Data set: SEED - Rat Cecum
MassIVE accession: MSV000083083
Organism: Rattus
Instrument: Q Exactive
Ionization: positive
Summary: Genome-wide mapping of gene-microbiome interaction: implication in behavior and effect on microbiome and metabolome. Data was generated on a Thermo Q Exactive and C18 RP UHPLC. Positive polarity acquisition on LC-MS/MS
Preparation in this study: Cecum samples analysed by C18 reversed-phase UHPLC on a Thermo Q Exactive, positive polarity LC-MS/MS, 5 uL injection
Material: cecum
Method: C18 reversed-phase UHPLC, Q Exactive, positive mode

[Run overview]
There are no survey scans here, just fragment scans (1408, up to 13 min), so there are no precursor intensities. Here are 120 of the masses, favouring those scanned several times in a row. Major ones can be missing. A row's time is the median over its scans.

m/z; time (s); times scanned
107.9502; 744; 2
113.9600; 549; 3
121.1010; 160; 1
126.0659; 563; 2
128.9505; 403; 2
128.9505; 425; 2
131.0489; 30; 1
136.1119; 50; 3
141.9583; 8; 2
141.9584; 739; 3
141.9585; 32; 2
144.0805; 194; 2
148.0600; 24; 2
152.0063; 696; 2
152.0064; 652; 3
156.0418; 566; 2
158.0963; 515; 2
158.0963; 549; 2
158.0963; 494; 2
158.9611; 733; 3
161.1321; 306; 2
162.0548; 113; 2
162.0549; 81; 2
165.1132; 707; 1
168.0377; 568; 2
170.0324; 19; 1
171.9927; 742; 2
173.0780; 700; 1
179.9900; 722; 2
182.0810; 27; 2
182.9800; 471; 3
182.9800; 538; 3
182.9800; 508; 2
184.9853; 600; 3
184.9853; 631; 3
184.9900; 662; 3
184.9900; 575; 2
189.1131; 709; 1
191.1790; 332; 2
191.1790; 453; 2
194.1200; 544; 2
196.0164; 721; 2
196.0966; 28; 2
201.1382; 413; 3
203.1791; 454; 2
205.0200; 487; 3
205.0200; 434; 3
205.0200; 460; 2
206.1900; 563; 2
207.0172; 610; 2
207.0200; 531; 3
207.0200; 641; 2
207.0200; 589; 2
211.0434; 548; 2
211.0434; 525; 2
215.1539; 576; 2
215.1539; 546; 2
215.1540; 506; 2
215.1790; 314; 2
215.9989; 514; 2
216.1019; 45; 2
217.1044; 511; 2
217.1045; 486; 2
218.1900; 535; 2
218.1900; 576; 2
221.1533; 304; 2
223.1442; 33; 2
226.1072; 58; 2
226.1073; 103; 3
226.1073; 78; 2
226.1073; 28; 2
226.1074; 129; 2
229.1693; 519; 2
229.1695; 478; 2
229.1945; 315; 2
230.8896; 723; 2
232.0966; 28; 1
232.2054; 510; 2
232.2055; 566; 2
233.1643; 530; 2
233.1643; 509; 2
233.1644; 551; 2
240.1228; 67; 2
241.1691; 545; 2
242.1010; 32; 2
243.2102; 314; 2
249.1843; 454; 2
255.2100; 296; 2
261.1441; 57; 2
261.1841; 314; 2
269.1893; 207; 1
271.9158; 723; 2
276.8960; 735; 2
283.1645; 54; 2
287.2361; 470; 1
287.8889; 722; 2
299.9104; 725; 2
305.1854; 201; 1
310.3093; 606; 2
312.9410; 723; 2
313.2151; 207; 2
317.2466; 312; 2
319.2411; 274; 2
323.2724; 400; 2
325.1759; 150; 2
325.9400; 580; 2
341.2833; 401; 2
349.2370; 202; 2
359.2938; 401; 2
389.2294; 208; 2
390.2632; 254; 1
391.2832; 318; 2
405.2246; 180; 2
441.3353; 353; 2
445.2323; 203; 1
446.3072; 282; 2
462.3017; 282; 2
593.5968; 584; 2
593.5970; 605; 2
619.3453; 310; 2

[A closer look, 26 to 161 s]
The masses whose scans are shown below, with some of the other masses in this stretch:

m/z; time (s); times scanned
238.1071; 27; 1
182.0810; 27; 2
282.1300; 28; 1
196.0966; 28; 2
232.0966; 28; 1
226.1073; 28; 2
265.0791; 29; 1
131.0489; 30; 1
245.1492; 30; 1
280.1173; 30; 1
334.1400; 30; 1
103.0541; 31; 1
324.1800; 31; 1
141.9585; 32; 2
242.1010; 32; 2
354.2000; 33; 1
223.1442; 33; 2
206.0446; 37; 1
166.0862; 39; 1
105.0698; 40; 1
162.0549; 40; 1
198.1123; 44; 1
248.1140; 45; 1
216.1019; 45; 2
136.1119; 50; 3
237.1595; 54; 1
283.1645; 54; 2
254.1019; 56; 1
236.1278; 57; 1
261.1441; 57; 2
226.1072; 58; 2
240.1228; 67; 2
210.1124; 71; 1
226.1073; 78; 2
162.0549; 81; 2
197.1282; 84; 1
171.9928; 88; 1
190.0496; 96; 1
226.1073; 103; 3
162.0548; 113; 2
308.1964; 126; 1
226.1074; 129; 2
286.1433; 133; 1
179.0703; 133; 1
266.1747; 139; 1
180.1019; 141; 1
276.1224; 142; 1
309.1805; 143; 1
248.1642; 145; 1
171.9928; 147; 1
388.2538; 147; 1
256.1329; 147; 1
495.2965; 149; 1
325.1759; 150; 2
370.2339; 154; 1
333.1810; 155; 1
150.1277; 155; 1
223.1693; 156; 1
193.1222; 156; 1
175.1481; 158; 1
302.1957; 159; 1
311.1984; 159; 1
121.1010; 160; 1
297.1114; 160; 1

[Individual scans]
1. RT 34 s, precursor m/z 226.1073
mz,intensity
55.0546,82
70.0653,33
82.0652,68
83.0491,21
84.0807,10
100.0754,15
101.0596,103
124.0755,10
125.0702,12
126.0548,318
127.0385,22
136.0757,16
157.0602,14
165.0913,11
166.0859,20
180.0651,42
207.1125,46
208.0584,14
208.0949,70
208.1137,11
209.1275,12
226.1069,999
Ion C11H16NO4+, likely [M+H]+ of C11H15NO4; structure open. Estimated probability 0.92.
Assigned peaks:
  55.0546 C4H7+
  70.0653 C4H8N+
  82.0652 C5H8N+
  83.0491 C5H7O+
  100.0754 C5H10NO+
  101.0596 C5H9O2+
  126.0548 C6H8NO2+
  127.0385 C6H7O3+ (loss of C5H9NO)
  136.0757 C8H10NO+ (loss of C3H6O3)
  166.0859 C9H12NO2+ (loss of C2H4O2)
  180.0651 C9H10NO3+ (loss of C2H6O)
  226.1069 precursor
Candidates for C11H15NO4 [M+H]+, with the chance of each:
  5-(3-hydroxy-2-methyl-4-oxo-1-pyridinyl)pentanoic acid, Cc1c(O)c(=O)ccn1CCCCC(=O)O (0.17)
  Cc1cc(O)cc(=O)n1CCCCC(=O)O (in silico) (0.06)
  none of these (0.77)

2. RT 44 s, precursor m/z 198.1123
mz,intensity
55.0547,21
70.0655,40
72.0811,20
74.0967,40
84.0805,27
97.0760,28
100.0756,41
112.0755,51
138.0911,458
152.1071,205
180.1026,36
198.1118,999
The ion is C10H16NO3+. Estimated probability 1.00.
Assigned peaks:
  55.0547 C4H7+
  70.0655 C4H8N+
  72.0811 C4H10N+
  74.0967 C4H12N+
  84.0805 C5H10N+
  100.0756 C5H10NO+ (loss of C5H6O2)
  112.0755 C6H10NO+ (loss of C4H6O2)
  138.0911 C8H12NO+ (loss of C2H4O2)
  152.1071 C9H14NO+ (loss of CH2O2)
  180.1026 C10H14NO2+ (loss of H2O)
  198.1118 precursor

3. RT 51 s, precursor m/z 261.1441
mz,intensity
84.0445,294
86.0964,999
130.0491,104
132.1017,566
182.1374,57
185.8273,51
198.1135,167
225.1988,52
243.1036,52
C11H20N2O5, seen as [M+H]+. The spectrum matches gamma-Glutamylleucine, CC(C)CC(N=C(O)CCC(N)C(=O)O)C(=O)O (MSI level 2). No standard was run, so an isomer is possible. Belongs to Carboxylic acids and derivatives.
Assigned peaks:
  84.0445 C4H6NO+
  86.0964 C5H12N+
  130.0491 C5H8NO3+
  132.1017 C6H14NO2+

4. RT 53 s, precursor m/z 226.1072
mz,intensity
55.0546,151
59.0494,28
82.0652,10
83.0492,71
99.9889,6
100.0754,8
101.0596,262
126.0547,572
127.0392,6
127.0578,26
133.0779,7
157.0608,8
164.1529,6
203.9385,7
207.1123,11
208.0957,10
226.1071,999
Best ion formula, uncertain: C11H16NO4+. Estimated probability 0.63.
Assigned peaks:
  55.0546 C4H7+
  59.0494 C3H7O+
  83.0492 C5H7O+
  101.0596 C5H9O2+
  126.0547 C6H8NO2+
  226.1071 precursor
Candidates for C11H15NO4 [M+H]+, with the chance of each:
  5-(3-hydroxy-2-methyl-4-oxo-1-pyridinyl)pentanoic acid, Cc1c(O)c(=O)ccn1CCCCC(=O)O (0.35)
  none of these (0.65)

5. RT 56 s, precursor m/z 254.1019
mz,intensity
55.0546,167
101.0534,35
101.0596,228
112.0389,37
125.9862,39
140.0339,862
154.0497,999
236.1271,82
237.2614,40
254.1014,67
The ion is C12H16NO5+. Estimated probability 0.99. Class: Pyridines and derivatives.
Assigned peaks:
  55.0546 C4H7+
  101.0596 C5H9O2+
  140.0339 C6H6NO3+
  154.0497 C7H8NO3+
  254.1014 precursor

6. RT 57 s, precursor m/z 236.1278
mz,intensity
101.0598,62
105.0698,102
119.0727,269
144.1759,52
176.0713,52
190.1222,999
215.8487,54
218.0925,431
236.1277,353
Ion C13H18NO3+, likely [M+H]+ of C13H17NO3; structure open. Estimated probability 0.95.
Assigned peaks:
  101.0598 C5H9O2+
  105.0698 C8H9+
  119.0727 C8H9N+•
  176.0713 C10H10NO2+ (loss of C3H8O)
  190.1222 C12H16NO+ (loss of CH2O2)
  218.0925 C13H14O3+•
  236.1277 precursor
Candidates for C13H17NO3 [M+H]+, with the chance of each:
  CC(=O)C(C)NC(Cc1ccccc1)C(=O)O (in silico) (0.06)
  phenylacetylvaline, CC(C)C(NC(=O)Cc1ccccc1)C(=O)O (0.04)
  3-methyl-2-[(4-methylbenzoyl)amino]butanoic acid, Cc1ccc(C(=O)NC(C(=O)O)C(C)C)cc1 (0.03)
  none of these (0.87)

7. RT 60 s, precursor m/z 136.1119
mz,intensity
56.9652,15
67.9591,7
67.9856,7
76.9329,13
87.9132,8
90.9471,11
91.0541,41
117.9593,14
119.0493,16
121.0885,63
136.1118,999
The ion is C9H14N+. Estimated probability 1.00.
Assigned peaks:
  91.0541 C7H7+ (loss of C2H7N)
  121.0885 C8H11N+•
  136.1118 precursor

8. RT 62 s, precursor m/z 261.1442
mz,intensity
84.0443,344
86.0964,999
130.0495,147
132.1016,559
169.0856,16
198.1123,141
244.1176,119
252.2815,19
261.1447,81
Level 2: gamma-Glutamylleucine | C11H20N2O5 | [M+H]+ | CC(C)CC(N=C(O)CCC(N)C(=O)O)C(=O)O Stereochemistry is not determined. Class: Organic acids and derivatives / Carboxylic acids and derivatives.
Assigned peaks:
  84.0443 C4H6NO+
  86.0964 C5H12N+
  130.0495 C5H8NO3+
  132.1016 C6H14NO2+
  169.0856 C9H13O3+ (loss of C2H8N2O2)
  198.1123 C10H16NO3+ (loss of CH5NO2)
  244.1176 C11H18NO5+ (loss of NH3)
  261.1447 precursor

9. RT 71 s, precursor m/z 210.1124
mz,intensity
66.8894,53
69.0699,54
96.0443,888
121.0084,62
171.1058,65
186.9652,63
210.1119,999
The ion is C11H16NO3+. Estimated probability 1.00.
Assigned peaks:
  69.0699 C5H9+
  96.0443 C5H6NO+
  210.1119 precursor
Candidates for C11H15NO3 [M+H]+, with the chance of each:
  6-(4-oxo-1-pyridinyl)hexanoic acid, O=C(O)CCCCCn1ccc(=O)cc1 (0.43)
  6-pyridin-3-yloxyhexanoic acid, O=C(O)CCCCCOc1cccnc1 (0.09)
  none of these (0.48)

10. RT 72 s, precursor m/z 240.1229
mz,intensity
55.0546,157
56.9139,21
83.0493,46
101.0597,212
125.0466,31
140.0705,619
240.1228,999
The ion is C12H18NO4+. Estimated probability 0.99.
Assigned peaks:
  55.0546 C4H7+
  83.0493 C5H7O+
  101.0597 C5H9O2+
  140.0705 C7H10NO2+
  240.1228 precursor

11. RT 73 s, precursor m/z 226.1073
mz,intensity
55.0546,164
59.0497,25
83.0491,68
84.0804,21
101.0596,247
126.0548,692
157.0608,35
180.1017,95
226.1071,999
Ion C11H16NO4+, likely [M+H]+ of C11H15NO4; structure open. Estimated probability 0.93.
Assigned peaks:
  55.0546 C4H7+
  83.0491 C5H7O+
  101.0596 C5H9O2+
  126.0548 C6H8NO2+
  180.1017 C10H14NO2+ (loss of CH2O2)
  226.1071 precursor
Candidates for C11H15NO4 [M+H]+, with the chance of each:
  5-(3-hydroxy-2-methyl-4-oxo-1-pyridinyl)pentanoic acid, Cc1c(O)c(=O)ccn1CCCCC(=O)O (0.17)
  Cc1cc(O)cc(=O)n1CCCCC(=O)O (in silico) (0.06)
  none of these (0.77)

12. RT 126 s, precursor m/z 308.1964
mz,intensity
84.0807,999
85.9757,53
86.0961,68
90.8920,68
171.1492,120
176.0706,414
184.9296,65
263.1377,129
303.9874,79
The ion is C16H26N3O3+. Estimated probability 0.98.
Assigned peaks:
  84.0807 C5H10N+
  86.0961 C5H12N+
  171.1492 C9H19N2O+
  176.0706 C10H10NO2+
  263.1377 C14H19N2O3+ (loss of C2H7N)

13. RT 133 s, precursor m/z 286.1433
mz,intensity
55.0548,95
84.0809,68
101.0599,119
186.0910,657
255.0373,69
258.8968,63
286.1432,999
The ion is C17H20NO3+. Estimated probability 1.00.
Assigned peaks:
  55.0548 C4H7+
  84.0809 C5H10N+
  101.0599 C5H9O2+
  186.0910 C12H12NO+
  286.1432 precursor

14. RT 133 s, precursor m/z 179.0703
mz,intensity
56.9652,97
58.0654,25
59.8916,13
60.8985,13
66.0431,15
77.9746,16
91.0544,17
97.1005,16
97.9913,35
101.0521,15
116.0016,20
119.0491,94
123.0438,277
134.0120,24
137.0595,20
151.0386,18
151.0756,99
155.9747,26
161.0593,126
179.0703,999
Ion C10H11O3+, likely [M+H]+ of C10H10O3; structure open. Estimated probability 0.91.
Assigned peaks:
  91.0544 C7H7+ (loss of C3H4O3)
  119.0491 C8H7O+ (loss of C2H4O2)
  123.0438 C7H7O2+ (loss of C3H4O)
  137.0595 C8H9O2+ (loss of C2H2O)
  151.0386 C8H7O3+ (loss of C2H4)
  151.0756 C9H11O2+ (loss of CO)
  161.0593 C10H9O2+ (loss of H2O)
  179.0703 precursor
Candidates for C10H10O3 [M+H]+, with the chance of each:
  5,6-dihydroxy-2-methyl-2,3-dihydroinden-1-one, CC1Cc2cc(O)c(O)cc2C1=O (0.17)
  3-(3,4-dihydroxyphenyl)-2-methylprop-2-enal, CC(C=O)=Cc1ccc(O)c(O)c1 (0.04)
  6,7-dihydroxy-3,4-dihydro-2H-naphthalen-1-one, O=C1CCCc2cc(O)c(O)cc21 (0.03)
  none of these (0.76)

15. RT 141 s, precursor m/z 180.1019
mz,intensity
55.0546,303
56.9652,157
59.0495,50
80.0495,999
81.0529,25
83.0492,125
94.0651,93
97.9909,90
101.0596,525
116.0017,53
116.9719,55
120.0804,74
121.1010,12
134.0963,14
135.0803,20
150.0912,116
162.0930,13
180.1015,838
The ion is C10H14NO2+. Estimated probability 1.00.
Assigned peaks:
  55.0546 C4H7+
  59.0495 C3H7O+
  80.0495 C5H6N+
  83.0492 C5H7O+ (loss of C5H7NO)
  94.0651 C6H8N+ (loss of C4H6O2)
  101.0596 C5H9O2+ (loss of C5H5N)
  120.0804 C8H10N+ (loss of C2H4O2)
  150.0912 C9H12NO+ (loss of CH2O)
  180.1015 precursor
Candidates for C10H14NO2 [M]+, with the chance of each:
  carboxybutylpyridinium, O=C(O)CCCC[n+]1ccccc1 (0.29)
  none of these (0.71)

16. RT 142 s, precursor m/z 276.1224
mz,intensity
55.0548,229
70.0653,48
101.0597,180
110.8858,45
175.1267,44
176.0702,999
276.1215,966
The ion is C15H18NO4+. Estimated probability 0.99.
Assigned peaks:
  55.0548 C4H7+
  70.0653 C4H8N+
  101.0597 C5H9O2+
  176.0702 C10H10NO2+
  276.1215 precursor

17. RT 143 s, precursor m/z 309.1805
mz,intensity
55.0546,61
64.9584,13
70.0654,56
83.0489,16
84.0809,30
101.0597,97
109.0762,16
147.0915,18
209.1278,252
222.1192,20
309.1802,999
Best ion formula, uncertain: C16H25N2O4+. Estimated probability 0.58.
Assigned peaks:
  55.0546 C4H7+
  70.0654 C4H8N+
  83.0489 C5H7O+
  84.0809 C5H10N+
  101.0597 C5H9O2+
  109.0762 C6H9N2+
  147.0915 C9H11N2+
  209.1278 C11H17N2O2+
  309.1802 precursor

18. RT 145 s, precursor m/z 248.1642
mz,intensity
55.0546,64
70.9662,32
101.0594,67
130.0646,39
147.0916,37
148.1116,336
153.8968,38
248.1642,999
The ion is C15H22NO2+. Estimated probability 0.95.
Assigned peaks:
  55.0546 C4H7+
  101.0594 C5H9O2+
  130.0646 C9H8N+
  148.1116 C10H14N+
  248.1642 precursor

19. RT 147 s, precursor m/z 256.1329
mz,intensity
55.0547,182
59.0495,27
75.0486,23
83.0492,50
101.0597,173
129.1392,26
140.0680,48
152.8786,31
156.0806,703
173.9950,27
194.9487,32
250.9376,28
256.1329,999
Ion C16H18NO2+, likely [M]+ of C16H18NO2; structure open. Estimated probability 0.94. Class: Pyridines and derivatives.
Assigned peaks:
  55.0547 C4H7+
  83.0492 C5H7O+
  101.0597 C5H9O2+
  156.0806 C11H10N+
  256.1329 precursor
Candidates for C16H18NO2 [M]+, with the chance of each:
  O=C(O)CCCC[n+]1ccc(-c2ccccc2)cc1 (in silico) (0.18)
  O=C(O)CCCC[n+]1cccc(-c2ccccc2)c1 (in silico) (0.03)
  none of these (0.79)

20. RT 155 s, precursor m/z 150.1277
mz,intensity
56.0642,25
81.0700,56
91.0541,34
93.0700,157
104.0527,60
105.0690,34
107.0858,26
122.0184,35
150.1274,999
The ion is C10H16N+. Estimated probability 0.95.
Assigned peaks:
  81.0700 C6H9+ (loss of C4H7N)
  91.0541 C7H7+ (loss of C3H9N)
  93.0700 C7H9+ (loss of C3H7N)
  105.0690 C8H9+ (loss of C2H7N)
  107.0858 C8H11+ (loss of C2H5N)
  150.1274 precursor

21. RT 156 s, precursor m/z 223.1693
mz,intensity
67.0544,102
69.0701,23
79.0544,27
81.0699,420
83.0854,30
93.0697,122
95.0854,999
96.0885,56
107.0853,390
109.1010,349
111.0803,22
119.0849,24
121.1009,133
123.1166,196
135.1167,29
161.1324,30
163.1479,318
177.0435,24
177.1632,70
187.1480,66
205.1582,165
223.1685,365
The ion is C14H23O2+. Estimated probability 1.00.
Assigned peaks:
  67.0544 C5H7+
  81.0699 C6H9+
  93.0697 C7H9+
  95.0854 C7H11+
  107.0853 C8H11+
  109.1010 C8H13+
  121.1009 C9H13+
  123.1166 C9H15+
  163.1479 C12H19+ (loss of C2H4O2)
  177.1632 C13H21+ (loss of CH2O2)
  187.1480 C14H19+ (loss of 2 H2O)
  205.1582 C14H21O+ (loss of H2O)
  223.1685 precursor

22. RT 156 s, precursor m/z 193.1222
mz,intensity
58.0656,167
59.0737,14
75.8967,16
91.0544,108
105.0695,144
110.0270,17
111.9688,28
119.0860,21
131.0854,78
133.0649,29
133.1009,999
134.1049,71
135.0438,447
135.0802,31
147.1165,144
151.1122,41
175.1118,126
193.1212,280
The ion is C12H17O2+. Estimated probability 1.00.
Assigned peaks:
  91.0544 C7H7+
  105.0695 C8H9+ (loss of C4H8O2)
  131.0854 C10H11+ (loss of C2H6O2)
  133.1009 C10H13+ (loss of C2H4O2)
  135.0438 C8H7O2+ (loss of C4H10)
  147.1165 C11H15+ (loss of CH2O2)
  151.1122 C10H15O+ (loss of C2H2O)
  175.1118 C12H15O+ (loss of H2O)
  193.1212 precursor

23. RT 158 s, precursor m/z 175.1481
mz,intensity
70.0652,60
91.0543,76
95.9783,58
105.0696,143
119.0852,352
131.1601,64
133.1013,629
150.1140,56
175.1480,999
The ion is C13H19+. Estimated probability 1.00.
Assigned peaks:
  91.0543 C7H7+ (loss of C6H12)
  105.0696 C8H9+ (loss of C5H10)
  119.0852 C9H11+ (loss of C4H8)
  133.1013 C10H13+ (loss of C3H6)
  175.1480 precursor
Candidates for C13H20O [M+H-H2O]+, with the chance of each:
  2,5,5-trimethyl-1,3,6,7-tetrahydronaphthalen-2-ol, CC1(O)CC=C2C(=CCCC2(C)C)C1 (0.12)
  CC1=CC2=CC(O)CC(C)(C)C2CC1 (in silico) (0.03)
  none of these (0.85)

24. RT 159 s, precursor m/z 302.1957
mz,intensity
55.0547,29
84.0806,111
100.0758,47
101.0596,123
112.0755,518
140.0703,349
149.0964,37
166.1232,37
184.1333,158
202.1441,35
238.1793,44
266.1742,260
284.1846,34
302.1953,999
Ion C15H28NO5+, likely [M+H]+ of C15H27NO5; structure open. Estimated probability 0.93. Class: Fatty Acyls.
Assigned peaks:
  55.0547 C4H7+
  84.0806 C5H10N+
  100.0758 C5H10NO+
  101.0596 C5H9O2+
  112.0755 C6H10NO+
  140.0703 C7H10NO2+
  149.0964 C10H13O+
  166.1232 C10H16NO+
  184.1333 C10H18NO2+
  202.1441 C10H20NO3+
  238.1793 C14H24NO2+ (loss of CH2O2 + H2O)
  266.1742 C15H24NO3+ (loss of 2 H2O)
  284.1846 C15H26NO4+ (loss of H2O)
  302.1953 precursor

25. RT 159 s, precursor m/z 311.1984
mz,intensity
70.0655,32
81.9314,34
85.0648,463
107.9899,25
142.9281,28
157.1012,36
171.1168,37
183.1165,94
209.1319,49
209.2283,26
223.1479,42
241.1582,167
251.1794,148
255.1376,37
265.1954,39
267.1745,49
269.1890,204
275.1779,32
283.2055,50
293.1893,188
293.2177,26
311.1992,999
The ion is C21H27O2+. Estimated probability 0.99.
Assigned peaks:
  85.0648 C5H9O+
  157.1012 C12H13+
  171.1168 C13H15+
  183.1165 C14H15+
  209.1319 C16H17+
  223.1479 C17H19+ (loss of C4H8O2)
  241.1582 C17H21O+ (loss of C4H6O)
  251.1794 C19H23+ (loss of C2H4O2)
  255.1376 C17H19O2+ (loss of C4H8)
  265.1954 C20H25+ (loss of CH2O2)
  267.1745 C19H23O+ (loss of C2H4O)
  269.1890 C19H25O+ (loss of C2H2O)
  275.1779 C21H23+ (loss of 2 H2O)
  283.2055 C20H27O+ (loss of CO)
  293.1893 C21H25O+ (loss of H2O)
  311.1992 precursor
Candidates, with the chance of each:
  CC(=O)C1CC=C2C3=C(CCC21C)C1(C)CCC(=O)C=C1CC3 as [M+H]+ (0.26)
  CC(=O)C1CCC2C3C=CC4=CC(=O)CCC4(C)C3C(O)CC12C as [M+H-H2O]+ (0.09)
  12ss-Hydroxy-pregna-4,6-dien-3,20-dion, CC(=O)C1CCC2C3C=CC4=CC(=O)CCC4(C)C3CC(O)C12C as [M+H-H2O]+ (0.08)
  none of these (0.57)

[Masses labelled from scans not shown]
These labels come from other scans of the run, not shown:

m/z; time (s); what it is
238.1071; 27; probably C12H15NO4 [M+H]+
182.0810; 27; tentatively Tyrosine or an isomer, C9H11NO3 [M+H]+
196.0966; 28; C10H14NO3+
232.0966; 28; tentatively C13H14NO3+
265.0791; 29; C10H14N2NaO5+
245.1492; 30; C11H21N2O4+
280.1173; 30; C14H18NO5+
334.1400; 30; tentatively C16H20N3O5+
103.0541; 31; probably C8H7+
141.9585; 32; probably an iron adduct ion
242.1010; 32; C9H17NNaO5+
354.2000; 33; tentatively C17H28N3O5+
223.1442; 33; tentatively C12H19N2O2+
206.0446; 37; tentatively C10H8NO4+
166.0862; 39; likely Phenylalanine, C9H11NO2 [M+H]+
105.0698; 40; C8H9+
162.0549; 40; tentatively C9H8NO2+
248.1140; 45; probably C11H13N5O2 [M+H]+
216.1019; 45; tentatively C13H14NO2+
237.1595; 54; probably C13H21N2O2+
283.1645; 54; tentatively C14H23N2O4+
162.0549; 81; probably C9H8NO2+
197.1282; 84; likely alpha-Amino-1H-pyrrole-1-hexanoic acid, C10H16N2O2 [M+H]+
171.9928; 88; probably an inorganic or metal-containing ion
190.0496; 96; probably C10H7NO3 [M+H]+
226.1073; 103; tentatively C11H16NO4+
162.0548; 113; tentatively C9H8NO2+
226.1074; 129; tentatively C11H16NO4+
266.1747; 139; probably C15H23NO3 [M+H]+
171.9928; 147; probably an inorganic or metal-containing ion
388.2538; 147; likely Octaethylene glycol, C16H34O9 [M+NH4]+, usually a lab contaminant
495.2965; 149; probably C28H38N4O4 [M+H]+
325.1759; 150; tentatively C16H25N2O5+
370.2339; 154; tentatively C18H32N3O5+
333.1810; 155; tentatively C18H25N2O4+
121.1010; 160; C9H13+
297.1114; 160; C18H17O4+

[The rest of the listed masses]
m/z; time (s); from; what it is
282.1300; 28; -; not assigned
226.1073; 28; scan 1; probably C11H15NO4 [M+H]+
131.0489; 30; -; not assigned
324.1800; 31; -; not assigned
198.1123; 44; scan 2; C10H16NO3+
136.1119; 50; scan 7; C9H14N+
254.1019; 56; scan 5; C12H16NO5+
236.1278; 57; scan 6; probably C13H17NO3 [M+H]+
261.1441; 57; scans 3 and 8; putatively gamma-Glutamylleucine or an isomer, C11H20N2O5 [M+H]+
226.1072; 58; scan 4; tentatively C11H16NO4+
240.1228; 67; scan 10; C12H18NO4+
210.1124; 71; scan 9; C11H16NO3+
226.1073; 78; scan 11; probably C11H15NO4 [M+H]+
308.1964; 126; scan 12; C16H26N3O3+
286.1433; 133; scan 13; C17H20NO3+
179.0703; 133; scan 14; probably C10H10O3 [M+H]+
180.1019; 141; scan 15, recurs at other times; C10H14NO2+ (perhaps background, or a peak's tail)
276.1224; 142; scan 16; C15H18NO4+
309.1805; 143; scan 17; tentatively C16H25N2O4+
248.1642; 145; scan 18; C15H22NO2+
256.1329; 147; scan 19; probably C16H18NO2 [M]+
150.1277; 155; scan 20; C10H16N+
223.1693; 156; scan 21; C14H23O2+
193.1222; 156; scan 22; C12H17O2+
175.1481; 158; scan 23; C13H19+
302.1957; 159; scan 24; probably C15H27NO5 [M+H]+
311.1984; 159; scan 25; C21H27O2+